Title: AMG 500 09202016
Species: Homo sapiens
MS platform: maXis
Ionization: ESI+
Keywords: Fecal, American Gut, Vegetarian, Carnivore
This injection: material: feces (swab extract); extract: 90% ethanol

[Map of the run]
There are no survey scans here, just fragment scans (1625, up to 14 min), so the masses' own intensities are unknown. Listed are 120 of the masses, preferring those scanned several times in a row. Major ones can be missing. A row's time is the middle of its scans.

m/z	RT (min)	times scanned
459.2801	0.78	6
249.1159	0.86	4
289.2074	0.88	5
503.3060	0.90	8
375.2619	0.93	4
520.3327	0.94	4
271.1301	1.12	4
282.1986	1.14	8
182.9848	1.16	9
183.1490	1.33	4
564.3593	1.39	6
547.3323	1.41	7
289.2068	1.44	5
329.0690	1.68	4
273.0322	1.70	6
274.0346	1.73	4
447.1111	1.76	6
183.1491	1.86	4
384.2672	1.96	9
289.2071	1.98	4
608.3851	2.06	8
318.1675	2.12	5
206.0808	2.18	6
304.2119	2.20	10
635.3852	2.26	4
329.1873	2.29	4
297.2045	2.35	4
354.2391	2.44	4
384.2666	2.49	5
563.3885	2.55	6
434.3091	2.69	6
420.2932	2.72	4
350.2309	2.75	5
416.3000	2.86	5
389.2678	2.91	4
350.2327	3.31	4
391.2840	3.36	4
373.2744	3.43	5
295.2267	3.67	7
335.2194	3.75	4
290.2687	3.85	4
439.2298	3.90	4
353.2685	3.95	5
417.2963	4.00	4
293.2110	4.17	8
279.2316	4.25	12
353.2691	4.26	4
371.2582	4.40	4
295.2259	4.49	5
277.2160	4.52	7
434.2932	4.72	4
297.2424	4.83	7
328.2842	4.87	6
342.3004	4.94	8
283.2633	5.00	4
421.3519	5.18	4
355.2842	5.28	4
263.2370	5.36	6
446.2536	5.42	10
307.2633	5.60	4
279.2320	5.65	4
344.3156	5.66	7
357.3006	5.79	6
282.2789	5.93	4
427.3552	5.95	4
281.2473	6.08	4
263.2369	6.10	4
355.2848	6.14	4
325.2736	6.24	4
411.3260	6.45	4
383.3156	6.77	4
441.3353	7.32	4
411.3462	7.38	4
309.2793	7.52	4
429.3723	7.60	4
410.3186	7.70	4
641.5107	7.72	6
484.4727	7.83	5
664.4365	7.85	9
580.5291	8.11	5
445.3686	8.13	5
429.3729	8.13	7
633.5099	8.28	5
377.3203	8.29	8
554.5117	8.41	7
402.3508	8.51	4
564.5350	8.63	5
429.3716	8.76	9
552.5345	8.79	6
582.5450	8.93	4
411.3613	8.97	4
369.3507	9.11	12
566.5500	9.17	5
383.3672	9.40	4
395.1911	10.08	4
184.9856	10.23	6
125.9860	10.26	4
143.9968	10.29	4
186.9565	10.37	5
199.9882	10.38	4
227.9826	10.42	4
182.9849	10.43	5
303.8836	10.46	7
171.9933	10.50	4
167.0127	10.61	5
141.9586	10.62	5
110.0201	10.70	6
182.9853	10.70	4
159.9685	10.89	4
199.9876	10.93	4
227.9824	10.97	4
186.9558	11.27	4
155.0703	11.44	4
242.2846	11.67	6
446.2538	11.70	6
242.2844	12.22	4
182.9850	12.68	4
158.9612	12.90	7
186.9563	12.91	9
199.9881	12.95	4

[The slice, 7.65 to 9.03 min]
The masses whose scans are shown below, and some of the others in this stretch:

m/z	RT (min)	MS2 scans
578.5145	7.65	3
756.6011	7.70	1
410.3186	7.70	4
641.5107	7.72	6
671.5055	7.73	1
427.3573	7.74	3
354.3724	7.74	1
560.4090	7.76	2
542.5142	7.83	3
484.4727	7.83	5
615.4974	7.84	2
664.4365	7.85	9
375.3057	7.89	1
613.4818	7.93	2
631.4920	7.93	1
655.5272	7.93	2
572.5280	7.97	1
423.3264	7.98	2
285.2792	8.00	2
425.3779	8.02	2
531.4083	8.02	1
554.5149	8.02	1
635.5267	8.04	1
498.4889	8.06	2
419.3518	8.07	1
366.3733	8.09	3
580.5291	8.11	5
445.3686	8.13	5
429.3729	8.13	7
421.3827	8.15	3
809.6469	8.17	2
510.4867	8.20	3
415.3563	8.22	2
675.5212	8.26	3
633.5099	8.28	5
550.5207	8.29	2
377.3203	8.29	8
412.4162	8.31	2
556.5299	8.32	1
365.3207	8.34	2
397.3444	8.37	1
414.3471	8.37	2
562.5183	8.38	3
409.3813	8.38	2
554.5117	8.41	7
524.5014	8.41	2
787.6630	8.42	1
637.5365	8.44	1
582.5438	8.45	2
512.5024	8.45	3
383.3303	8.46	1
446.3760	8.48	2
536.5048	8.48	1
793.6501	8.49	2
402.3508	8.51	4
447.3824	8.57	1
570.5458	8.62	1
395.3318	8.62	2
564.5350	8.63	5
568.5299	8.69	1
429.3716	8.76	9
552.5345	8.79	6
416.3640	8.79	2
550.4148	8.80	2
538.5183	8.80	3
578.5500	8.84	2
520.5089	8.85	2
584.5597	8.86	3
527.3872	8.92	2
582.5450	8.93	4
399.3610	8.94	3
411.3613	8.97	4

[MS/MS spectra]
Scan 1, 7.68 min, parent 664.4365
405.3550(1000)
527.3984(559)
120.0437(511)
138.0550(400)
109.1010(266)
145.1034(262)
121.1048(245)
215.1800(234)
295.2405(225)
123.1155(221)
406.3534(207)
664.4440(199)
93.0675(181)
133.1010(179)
Assigned ions: 295.2405 C22H31+, 215.1800 C16H23+, 138.0550 C7H8NO2+, 123.1155 C9H15+, 120.0437 C7H6NO+, 109.1010 C8H13+. Best ion formula, uncertain: C44H58NO4+.

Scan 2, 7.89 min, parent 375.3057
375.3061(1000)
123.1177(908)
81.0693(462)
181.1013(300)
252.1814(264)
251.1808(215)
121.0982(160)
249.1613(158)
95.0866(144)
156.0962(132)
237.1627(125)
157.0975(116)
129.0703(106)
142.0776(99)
Fragments with one fitting formula: 129.0703 C10H9+, 81.0693 C6H9+.

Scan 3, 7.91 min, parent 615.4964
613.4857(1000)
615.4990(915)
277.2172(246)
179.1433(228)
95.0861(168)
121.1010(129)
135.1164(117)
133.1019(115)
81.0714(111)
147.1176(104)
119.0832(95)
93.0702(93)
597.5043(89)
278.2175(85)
Fragment formulas: 277.2172 C18H29O2+, 179.1433 C12H19O+, 95.0861 C7H11+. Best ion formula, uncertain: C39H67O5+.

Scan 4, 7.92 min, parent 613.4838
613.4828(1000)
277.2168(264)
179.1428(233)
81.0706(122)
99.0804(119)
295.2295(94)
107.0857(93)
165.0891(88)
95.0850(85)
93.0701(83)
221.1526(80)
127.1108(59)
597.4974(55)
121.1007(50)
Assigned ions: 277.2168 C18H29O2+, 179.1428 C12H19O+, 99.0804 C6H11O+, 81.0706 C6H9+. Best ion formula, uncertain: C39H65O5+.

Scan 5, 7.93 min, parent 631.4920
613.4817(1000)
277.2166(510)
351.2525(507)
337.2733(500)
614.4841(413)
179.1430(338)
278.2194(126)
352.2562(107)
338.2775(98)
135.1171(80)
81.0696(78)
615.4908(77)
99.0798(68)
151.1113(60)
Peaks explained: 613.4817 C39H65O5+, 351.2525 C21H35O4+, 337.2733 C21H37O3+, 277.2166 C18H29O2+, 179.1430 C12H19O+, 135.1171 C10H15+. C39H67O6+; most likely C39H66O6 as [M+H]+. No structure assigned. Class: Glycerolipids.

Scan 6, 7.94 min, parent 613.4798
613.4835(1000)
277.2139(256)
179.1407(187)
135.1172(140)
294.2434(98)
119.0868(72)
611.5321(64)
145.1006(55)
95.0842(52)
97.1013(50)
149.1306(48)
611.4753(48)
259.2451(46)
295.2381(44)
Best ion formula, uncertain: C39H65O5+. Another ion of the same compound would help confirm this.

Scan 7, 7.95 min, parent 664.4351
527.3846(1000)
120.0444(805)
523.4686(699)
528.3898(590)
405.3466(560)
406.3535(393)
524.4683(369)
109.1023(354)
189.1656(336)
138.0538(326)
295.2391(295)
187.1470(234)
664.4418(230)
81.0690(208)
Best ion formula, uncertain: C44H58NO4+. This scan alone may not settle the call.

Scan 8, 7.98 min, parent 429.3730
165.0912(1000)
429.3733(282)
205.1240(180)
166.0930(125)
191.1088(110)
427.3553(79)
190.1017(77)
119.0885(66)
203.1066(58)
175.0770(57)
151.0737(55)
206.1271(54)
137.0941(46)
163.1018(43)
Assigned ions: 203.1066 C13H15O2+, 165.0912 C10H13O2+. Ion formula C29H49O2+; adduct and structure open.

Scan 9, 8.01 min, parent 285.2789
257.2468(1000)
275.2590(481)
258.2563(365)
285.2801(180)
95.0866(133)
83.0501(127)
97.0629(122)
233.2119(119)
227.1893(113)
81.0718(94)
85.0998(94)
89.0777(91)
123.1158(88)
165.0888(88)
Fragment formulas: 257.2468 C16H33O2+, 123.1158 C9H15+. Tentatively ethyl hexadecanoate, CCCCCCCCCCCCCCCC(=O)OCC or a related isomer (C18H36O2, [M+H]+). Class: Fatty Acyls.

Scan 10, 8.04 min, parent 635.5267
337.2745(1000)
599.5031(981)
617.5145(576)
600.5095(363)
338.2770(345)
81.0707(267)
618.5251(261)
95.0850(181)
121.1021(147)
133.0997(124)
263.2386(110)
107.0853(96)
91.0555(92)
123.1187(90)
Fragments: 617.5145 C39H69O5+, 599.5031 C39H67O4+, 337.2745 C21H37O3+, 81.0707 C6H9+. Best ion formula, uncertain: C39H71O6+.

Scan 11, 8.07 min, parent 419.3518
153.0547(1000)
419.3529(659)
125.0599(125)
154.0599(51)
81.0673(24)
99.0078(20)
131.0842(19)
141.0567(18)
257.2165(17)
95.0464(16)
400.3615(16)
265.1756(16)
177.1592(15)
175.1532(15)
Fragments with one fitting formula: 153.0547 C8H9O3+, 125.0599 C7H9O2+.

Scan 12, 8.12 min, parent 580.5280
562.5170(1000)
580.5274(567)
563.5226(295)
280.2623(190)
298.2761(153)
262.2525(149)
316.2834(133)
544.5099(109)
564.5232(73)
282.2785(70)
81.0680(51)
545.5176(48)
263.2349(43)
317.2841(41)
Assigned product ions: 562.5170 C36H68NO3+, 544.5099 C36H66NO2+, 316.2834 C18H38NO3+, 282.2785 C18H36NO+, 280.2623 C18H34NO+, 262.2525 C18H32N+. Tentatively the lipid Cer 36:2;O3 (C36H69NO4, [M+H]+).

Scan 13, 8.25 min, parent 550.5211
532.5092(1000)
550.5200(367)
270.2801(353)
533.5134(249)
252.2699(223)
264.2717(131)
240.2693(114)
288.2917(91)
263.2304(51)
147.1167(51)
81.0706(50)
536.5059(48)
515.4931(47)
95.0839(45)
Assigned ions: 532.5092 C35H66NO2+, 270.2801 C17H36NO+, 240.2693 C16H34N+, 147.1167 C11H15+. C35H68NO3+; most likely C35H67NO3 as [M+H]+. No structure assigned.

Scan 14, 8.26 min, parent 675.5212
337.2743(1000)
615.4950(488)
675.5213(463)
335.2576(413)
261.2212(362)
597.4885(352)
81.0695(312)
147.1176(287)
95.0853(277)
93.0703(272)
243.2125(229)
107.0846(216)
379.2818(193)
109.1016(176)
Fragments with one fitting formula: 109.1016 C8H13+, 95.0853 C7H11+, 93.0703 C7H9+, 81.0695 C6H9+.

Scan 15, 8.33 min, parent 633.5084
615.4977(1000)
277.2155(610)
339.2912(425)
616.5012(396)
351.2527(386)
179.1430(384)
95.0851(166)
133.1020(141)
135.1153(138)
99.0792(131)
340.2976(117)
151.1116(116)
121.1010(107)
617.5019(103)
Assigned ions: 615.4977 C39H67O5+, 351.2527 C21H35O4+, 277.2155 C18H29O2+. Best ion formula, uncertain: C39H69O6+.

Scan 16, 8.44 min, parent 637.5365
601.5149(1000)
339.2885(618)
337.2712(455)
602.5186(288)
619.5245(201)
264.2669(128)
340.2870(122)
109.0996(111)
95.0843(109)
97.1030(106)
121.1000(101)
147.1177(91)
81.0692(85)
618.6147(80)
Fragments: 601.5149 C39H69O4+, 339.2885 C21H39O3+. Best ion formula, uncertain: C39H73O6+.

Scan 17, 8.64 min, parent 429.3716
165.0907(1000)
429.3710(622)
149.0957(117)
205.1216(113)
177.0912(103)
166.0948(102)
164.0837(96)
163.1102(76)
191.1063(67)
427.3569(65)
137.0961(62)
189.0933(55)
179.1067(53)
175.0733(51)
Fragments: 205.1216 C13H17O2+, 177.0912 C11H13O2+, 165.0907 C10H13O2+, 149.0957 C10H13O+. C29H49O2+; most likely C29H48O2 as [M+H]+. No structure assigned. Class: Prenol lipids.

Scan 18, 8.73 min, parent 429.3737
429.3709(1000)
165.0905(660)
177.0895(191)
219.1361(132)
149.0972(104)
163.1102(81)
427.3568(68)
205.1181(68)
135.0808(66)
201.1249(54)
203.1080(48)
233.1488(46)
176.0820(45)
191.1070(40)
Peaks explained: 219.1361 C14H19O2+, 191.1070 C12H15O2+, 177.0895 C11H13O2+, 165.0905 C10H13O2+, 163.1102 C11H15O+, 135.0808 C9H11O+. Best ion formula, uncertain: C29H49O2+.

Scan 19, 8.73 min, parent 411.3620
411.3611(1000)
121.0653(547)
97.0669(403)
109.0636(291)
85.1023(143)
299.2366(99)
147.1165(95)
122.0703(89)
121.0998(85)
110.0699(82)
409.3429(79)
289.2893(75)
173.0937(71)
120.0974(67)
Fragments: 299.2366 C21H31O+, 121.0653 C8H9O+, 109.0636 C7H9O+. Best ion formula, uncertain: C29H47O+.

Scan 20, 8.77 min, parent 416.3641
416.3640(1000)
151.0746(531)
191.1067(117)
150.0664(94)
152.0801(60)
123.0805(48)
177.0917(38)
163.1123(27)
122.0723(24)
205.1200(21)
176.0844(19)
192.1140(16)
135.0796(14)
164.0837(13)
Candidate ion formulas, none certain: C26H46N3O+ 0.12; C24H51NO2P+ 0.08. Fragments with one fitting formula: 163.1123 C11H15O+.

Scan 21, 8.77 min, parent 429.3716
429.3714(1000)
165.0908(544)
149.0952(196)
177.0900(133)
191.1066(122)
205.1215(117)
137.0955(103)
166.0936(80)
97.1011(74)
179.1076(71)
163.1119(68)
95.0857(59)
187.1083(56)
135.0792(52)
Assigned product ions: 177.0900 C11H13O2+, 165.0908 C10H13O2+, 149.0952 C10H13O+. C29H49O2+; most likely C29H48O2 as [M+H]+. No structure assigned.
Possible structures for C29H48O2 [M+H]+ (probability): Cc1c(C)c2c(c(C)c1O)C=CC(C)(CCCC(C)CCCC(C)CCCC(C)C)O2 0.44; Cc1c(C)c2c(c(C)c1O)CCC(C)(CCCC(C)CCCC(C)CCC1CC1C)O2 0.05; not listed 0.51

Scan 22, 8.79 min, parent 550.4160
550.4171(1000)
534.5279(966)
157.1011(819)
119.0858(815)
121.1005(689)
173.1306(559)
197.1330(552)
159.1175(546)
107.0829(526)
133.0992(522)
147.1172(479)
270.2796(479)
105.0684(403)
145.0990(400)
Fragments with one fitting formula: 159.1175 C12H15+, 157.1011 C12H13+, 147.1172 C11H15+, 121.1005 C9H13+, 119.0858 C9H11+.

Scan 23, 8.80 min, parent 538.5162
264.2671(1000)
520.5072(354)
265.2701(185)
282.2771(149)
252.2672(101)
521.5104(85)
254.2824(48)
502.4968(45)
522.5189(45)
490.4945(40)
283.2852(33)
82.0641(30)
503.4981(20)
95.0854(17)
Fragment formulas: 520.5072 C34H66NO2+, 264.2671 C18H34N+. The fragments point to ceramide: Cer 18:1;O2/16:0, C34H67NO3, [M+H]+. Double-bond positions are not determined.

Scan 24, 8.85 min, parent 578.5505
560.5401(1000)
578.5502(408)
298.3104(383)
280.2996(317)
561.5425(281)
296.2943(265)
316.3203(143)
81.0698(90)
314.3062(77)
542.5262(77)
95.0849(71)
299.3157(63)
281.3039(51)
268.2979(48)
Peaks explained: 560.5401 C37H70NO2+, 298.3104 C19H40NO+, 280.2996 C19H38N+. Tentatively the lipid Cer 37:2;O2 (C37H71NO3, [M+H]+).

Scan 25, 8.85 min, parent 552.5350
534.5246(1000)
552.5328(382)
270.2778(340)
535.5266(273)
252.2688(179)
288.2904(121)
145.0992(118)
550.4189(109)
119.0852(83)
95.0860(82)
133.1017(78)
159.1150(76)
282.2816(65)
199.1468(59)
Assigned ions: 534.5246 C35H68NO2+, 288.2904 C17H38NO2+, 270.2778 C17H36NO+, 252.2688 C17H34N+, 119.0852 C9H11+, 95.0860 C7H11+. C35H70NO3+; most likely C35H69NO3 as [M+H]+. No structure assigned. Class: Sphingolipids.

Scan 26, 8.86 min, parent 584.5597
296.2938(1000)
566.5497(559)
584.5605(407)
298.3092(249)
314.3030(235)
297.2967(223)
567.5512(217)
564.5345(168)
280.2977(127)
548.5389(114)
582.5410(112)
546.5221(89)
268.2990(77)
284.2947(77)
Fragments: 566.5497 C36H72NO3+, 548.5389 C36H70NO2+, 314.3030 C19H40NO2+, 298.3092 C19H40NO+, 296.2938 C19H38NO+, 280.2977 C19H38N+. C36H74NO4+; most likely C36H73NO4 as [M+H]+. No structure assigned. Class: Sphingolipids.

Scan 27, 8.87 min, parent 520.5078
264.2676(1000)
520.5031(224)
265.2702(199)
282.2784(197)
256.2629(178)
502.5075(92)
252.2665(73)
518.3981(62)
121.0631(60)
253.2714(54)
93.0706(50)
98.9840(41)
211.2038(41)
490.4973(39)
Comes out with scan 23, and together they fit one molecule, C34H67NO3, as [M+H]+ there and [M+H-H2O]+ here. That would make the ion C34H66NO2+.

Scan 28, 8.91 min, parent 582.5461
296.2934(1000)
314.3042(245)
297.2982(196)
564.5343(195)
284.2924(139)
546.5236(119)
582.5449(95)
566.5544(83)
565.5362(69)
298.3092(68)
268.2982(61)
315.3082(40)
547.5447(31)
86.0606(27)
Likely the lipid Cer 36:1;O3 (C36H71NO4, [M+H]+). This scan alone may not settle the call.

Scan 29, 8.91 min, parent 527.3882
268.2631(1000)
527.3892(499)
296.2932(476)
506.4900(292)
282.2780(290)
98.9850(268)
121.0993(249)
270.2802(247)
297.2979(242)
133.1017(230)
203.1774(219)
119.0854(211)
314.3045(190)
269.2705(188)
Fragments with one fitting formula: 133.1017 C10H13+, 119.0854 C9H11+.

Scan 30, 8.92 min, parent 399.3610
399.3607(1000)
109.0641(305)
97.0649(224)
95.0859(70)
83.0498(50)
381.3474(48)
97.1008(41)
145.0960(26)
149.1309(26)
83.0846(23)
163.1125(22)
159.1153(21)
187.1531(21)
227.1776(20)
Assigned ions: 109.0641 C7H9O+, 97.0649 C6H9O+. [M+H]+ of C28H46O; best candidate, uncertain: campest-4-en-3-one, CC(C)C(C)CCC(C)C1CCC2C3CCC4=CC(=O)CCC4(C)C3CCC12C. Class: Steroids and steroid derivatives.
Possible structures for C28H46O [M+H]+ (probability): campest-4-en-3-one, CC(C)C(C)CCC(C)C1CCC2C3CCC4=CC(=O)CCC4(C)C3CCC12C 0.66; CCC(C)CCCC(C)C1CCC2C3CCC4=CC(=O)CCC4(C)C3CCC12C 0.03; not listed 0.31

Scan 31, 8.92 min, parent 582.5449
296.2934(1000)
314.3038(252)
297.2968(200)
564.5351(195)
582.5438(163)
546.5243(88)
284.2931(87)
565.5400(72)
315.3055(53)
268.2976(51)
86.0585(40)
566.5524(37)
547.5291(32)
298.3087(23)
Likely the lipid Cer 36:1;O3 (C36H71NO4, [M+H]+). This scan alone may not settle the call.

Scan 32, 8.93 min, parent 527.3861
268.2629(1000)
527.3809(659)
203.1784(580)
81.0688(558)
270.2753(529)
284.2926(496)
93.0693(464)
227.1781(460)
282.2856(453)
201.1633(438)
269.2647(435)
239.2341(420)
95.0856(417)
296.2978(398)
Fragments with one fitting formula: 95.0856 C7H11+, 93.0693 C7H9+.

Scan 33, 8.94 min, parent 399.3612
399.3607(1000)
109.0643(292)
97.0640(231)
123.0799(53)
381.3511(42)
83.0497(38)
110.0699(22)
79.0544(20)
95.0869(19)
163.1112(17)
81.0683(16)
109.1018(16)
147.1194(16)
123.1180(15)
[M+H]+ of C28H46O; best candidate, uncertain: campest-4-en-3-one, CC(C)C(C)CCC(C)C1CCC2C3CCC4=CC(=O)CCC4(C)C3CCC12C. Class: Steroids and steroid derivatives.
Possible structures for C28H46O [M+H]+ (probability): campest-4-en-3-one, CC(C)C(C)CCC(C)C1CCC2C3CCC4=CC(=O)CCC4(C)C3CCC12C 0.67; CCC(C)CCCC(C)C1CCC2C3CCC4=CC(=O)CCC4(C)C3CCC12C 0.03; not listed 0.30

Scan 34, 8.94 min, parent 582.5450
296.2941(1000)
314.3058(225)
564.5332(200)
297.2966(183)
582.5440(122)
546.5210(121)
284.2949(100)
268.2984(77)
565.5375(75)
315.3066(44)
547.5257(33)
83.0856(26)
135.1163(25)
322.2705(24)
Likely the lipid Cer 36:1;O3 (C36H71NO4, [M+H]+). This scan alone may not settle the call.

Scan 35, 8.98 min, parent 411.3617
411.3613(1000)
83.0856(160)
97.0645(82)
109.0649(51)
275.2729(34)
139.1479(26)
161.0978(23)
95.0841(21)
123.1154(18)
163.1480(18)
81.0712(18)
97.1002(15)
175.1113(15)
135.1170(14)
C29H47O+; most likely C29H46O as [M+H]+. No structure assigned.
Possible structures for C29H46O [M+H]+ (probability): Stigmasta-4,22-dien-3-one, CCC(C=CC(C)C1CCC2C3CCC4=CC(=O)CCC4(C)C3CCC12C)C(C)C 0.49; C=C(C)C(C)(C)CCC(C)C1CCC2C3CCC4=CC(=O)CCC4(C)C3CCC12C 0.04; CCC(=CCC(C)C)C(C)C1CCC2C3CCC4=CC(=O)CCC4(C)C3CCC12C 0.04; not listed 0.43

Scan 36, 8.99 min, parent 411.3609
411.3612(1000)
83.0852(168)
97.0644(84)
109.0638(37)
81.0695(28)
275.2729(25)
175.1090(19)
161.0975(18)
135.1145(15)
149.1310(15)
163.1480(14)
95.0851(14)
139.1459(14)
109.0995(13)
C29H47O+; most likely C29H46O as [M+H]+. No structure assigned. Class: Steroids and steroid derivatives.
Possible structures for C29H46O [M+H]+ (probability): Stigmasta-4,22-dien-3-one, CCC(C=CC(C)C1CCC2C3CCC4=CC(=O)CCC4(C)C3CCC12C)C(C)C 0.49; not listed 0.51

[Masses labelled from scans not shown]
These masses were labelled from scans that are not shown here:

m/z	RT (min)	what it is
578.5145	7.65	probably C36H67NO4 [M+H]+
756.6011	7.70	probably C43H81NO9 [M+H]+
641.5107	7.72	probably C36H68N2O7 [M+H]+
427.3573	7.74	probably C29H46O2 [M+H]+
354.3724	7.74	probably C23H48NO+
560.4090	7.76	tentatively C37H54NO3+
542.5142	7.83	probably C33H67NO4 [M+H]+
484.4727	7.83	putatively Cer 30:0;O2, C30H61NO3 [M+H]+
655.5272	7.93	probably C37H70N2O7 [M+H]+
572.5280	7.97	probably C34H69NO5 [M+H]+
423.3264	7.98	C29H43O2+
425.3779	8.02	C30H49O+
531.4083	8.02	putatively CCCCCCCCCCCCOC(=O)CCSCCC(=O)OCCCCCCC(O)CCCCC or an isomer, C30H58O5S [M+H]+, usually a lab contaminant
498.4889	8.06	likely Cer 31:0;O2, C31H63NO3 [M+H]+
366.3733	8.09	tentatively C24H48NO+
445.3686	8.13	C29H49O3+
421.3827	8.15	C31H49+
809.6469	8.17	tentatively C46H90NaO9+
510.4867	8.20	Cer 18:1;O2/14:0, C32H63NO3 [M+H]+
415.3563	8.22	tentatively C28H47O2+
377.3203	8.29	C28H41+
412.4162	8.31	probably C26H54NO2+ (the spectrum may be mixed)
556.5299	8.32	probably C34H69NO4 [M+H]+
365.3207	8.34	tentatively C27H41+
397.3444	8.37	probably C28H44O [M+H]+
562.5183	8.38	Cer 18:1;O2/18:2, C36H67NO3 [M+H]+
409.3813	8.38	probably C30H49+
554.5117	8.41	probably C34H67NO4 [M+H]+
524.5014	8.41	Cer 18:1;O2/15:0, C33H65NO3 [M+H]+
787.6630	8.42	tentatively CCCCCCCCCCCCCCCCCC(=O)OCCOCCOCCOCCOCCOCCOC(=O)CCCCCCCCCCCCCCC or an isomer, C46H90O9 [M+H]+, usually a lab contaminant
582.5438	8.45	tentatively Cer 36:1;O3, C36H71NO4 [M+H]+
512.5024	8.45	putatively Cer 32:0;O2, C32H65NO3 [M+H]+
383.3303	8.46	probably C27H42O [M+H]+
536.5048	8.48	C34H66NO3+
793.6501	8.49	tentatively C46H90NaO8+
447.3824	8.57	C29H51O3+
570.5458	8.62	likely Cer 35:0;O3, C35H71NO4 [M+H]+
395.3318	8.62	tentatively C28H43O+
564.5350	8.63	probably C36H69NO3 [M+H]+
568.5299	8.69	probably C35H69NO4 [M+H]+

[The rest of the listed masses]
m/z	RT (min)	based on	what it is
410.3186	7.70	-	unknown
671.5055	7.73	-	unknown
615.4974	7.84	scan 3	tentatively C39H67O5+
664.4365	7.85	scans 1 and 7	tentatively C44H58NO4+
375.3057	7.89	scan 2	unknown
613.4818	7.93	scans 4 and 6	tentatively C39H65O5+
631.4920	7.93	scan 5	probably C39H66O6 [M+H]+
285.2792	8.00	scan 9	tentatively ethyl hexadecanoate or an isomer, C18H36O2 [M+H]+
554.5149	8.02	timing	probably [M+H-H2O]+ of the molecule that gives 572.5280 (C34H69NO5)
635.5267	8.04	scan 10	tentatively C39H71O6+
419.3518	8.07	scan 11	unknown
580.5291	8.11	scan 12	tentatively Cer 36:2;O3, C36H69NO4 [M+H]+
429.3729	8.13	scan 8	C29H49O2+
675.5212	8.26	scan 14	unknown
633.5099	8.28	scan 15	tentatively C39H69O6+
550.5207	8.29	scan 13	probably C35H67NO3 [M+H]+
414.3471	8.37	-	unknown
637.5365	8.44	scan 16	tentatively C39H73O6+
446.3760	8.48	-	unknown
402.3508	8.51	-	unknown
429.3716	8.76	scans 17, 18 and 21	probably C29H48O2 [M+H]+
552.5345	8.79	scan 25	probably C35H69NO3 [M+H]+
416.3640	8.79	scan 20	unknown
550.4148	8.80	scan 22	unknown
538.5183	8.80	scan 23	Cer 18:1;O2/16:0, C34H67NO3 [M+H]+
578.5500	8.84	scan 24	tentatively Cer 37:2;O2, C37H71NO3 [M+H]+
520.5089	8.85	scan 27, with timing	probably [M+H-H2O]+ of the molecule that gives 538.5183 (Cer 18:1;O2/16:0)
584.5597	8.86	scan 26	probably C36H73NO4 [M+H]+
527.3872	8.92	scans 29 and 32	unknown
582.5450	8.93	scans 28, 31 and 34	likely Cer 36:1;O3, C36H71NO4 [M+H]+
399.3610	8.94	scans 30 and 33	tentatively campest-4-en-3-one, C28H46O [M+H]+
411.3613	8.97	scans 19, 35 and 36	probably C29H46O [M+H]+

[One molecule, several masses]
- At 7.97 min, 2 masses probably come from one molecule, C34H69NO5: 572.5280 [M+H]+ and 554.5149 [M+H-H2O]+.
- At 8.80 min, 2 masses probably come from one molecule, Cer 18:1;O2/16:0 (C34H67NO3): 538.5183 [M+H]+ and 520.5089 [M+H-H2O]+.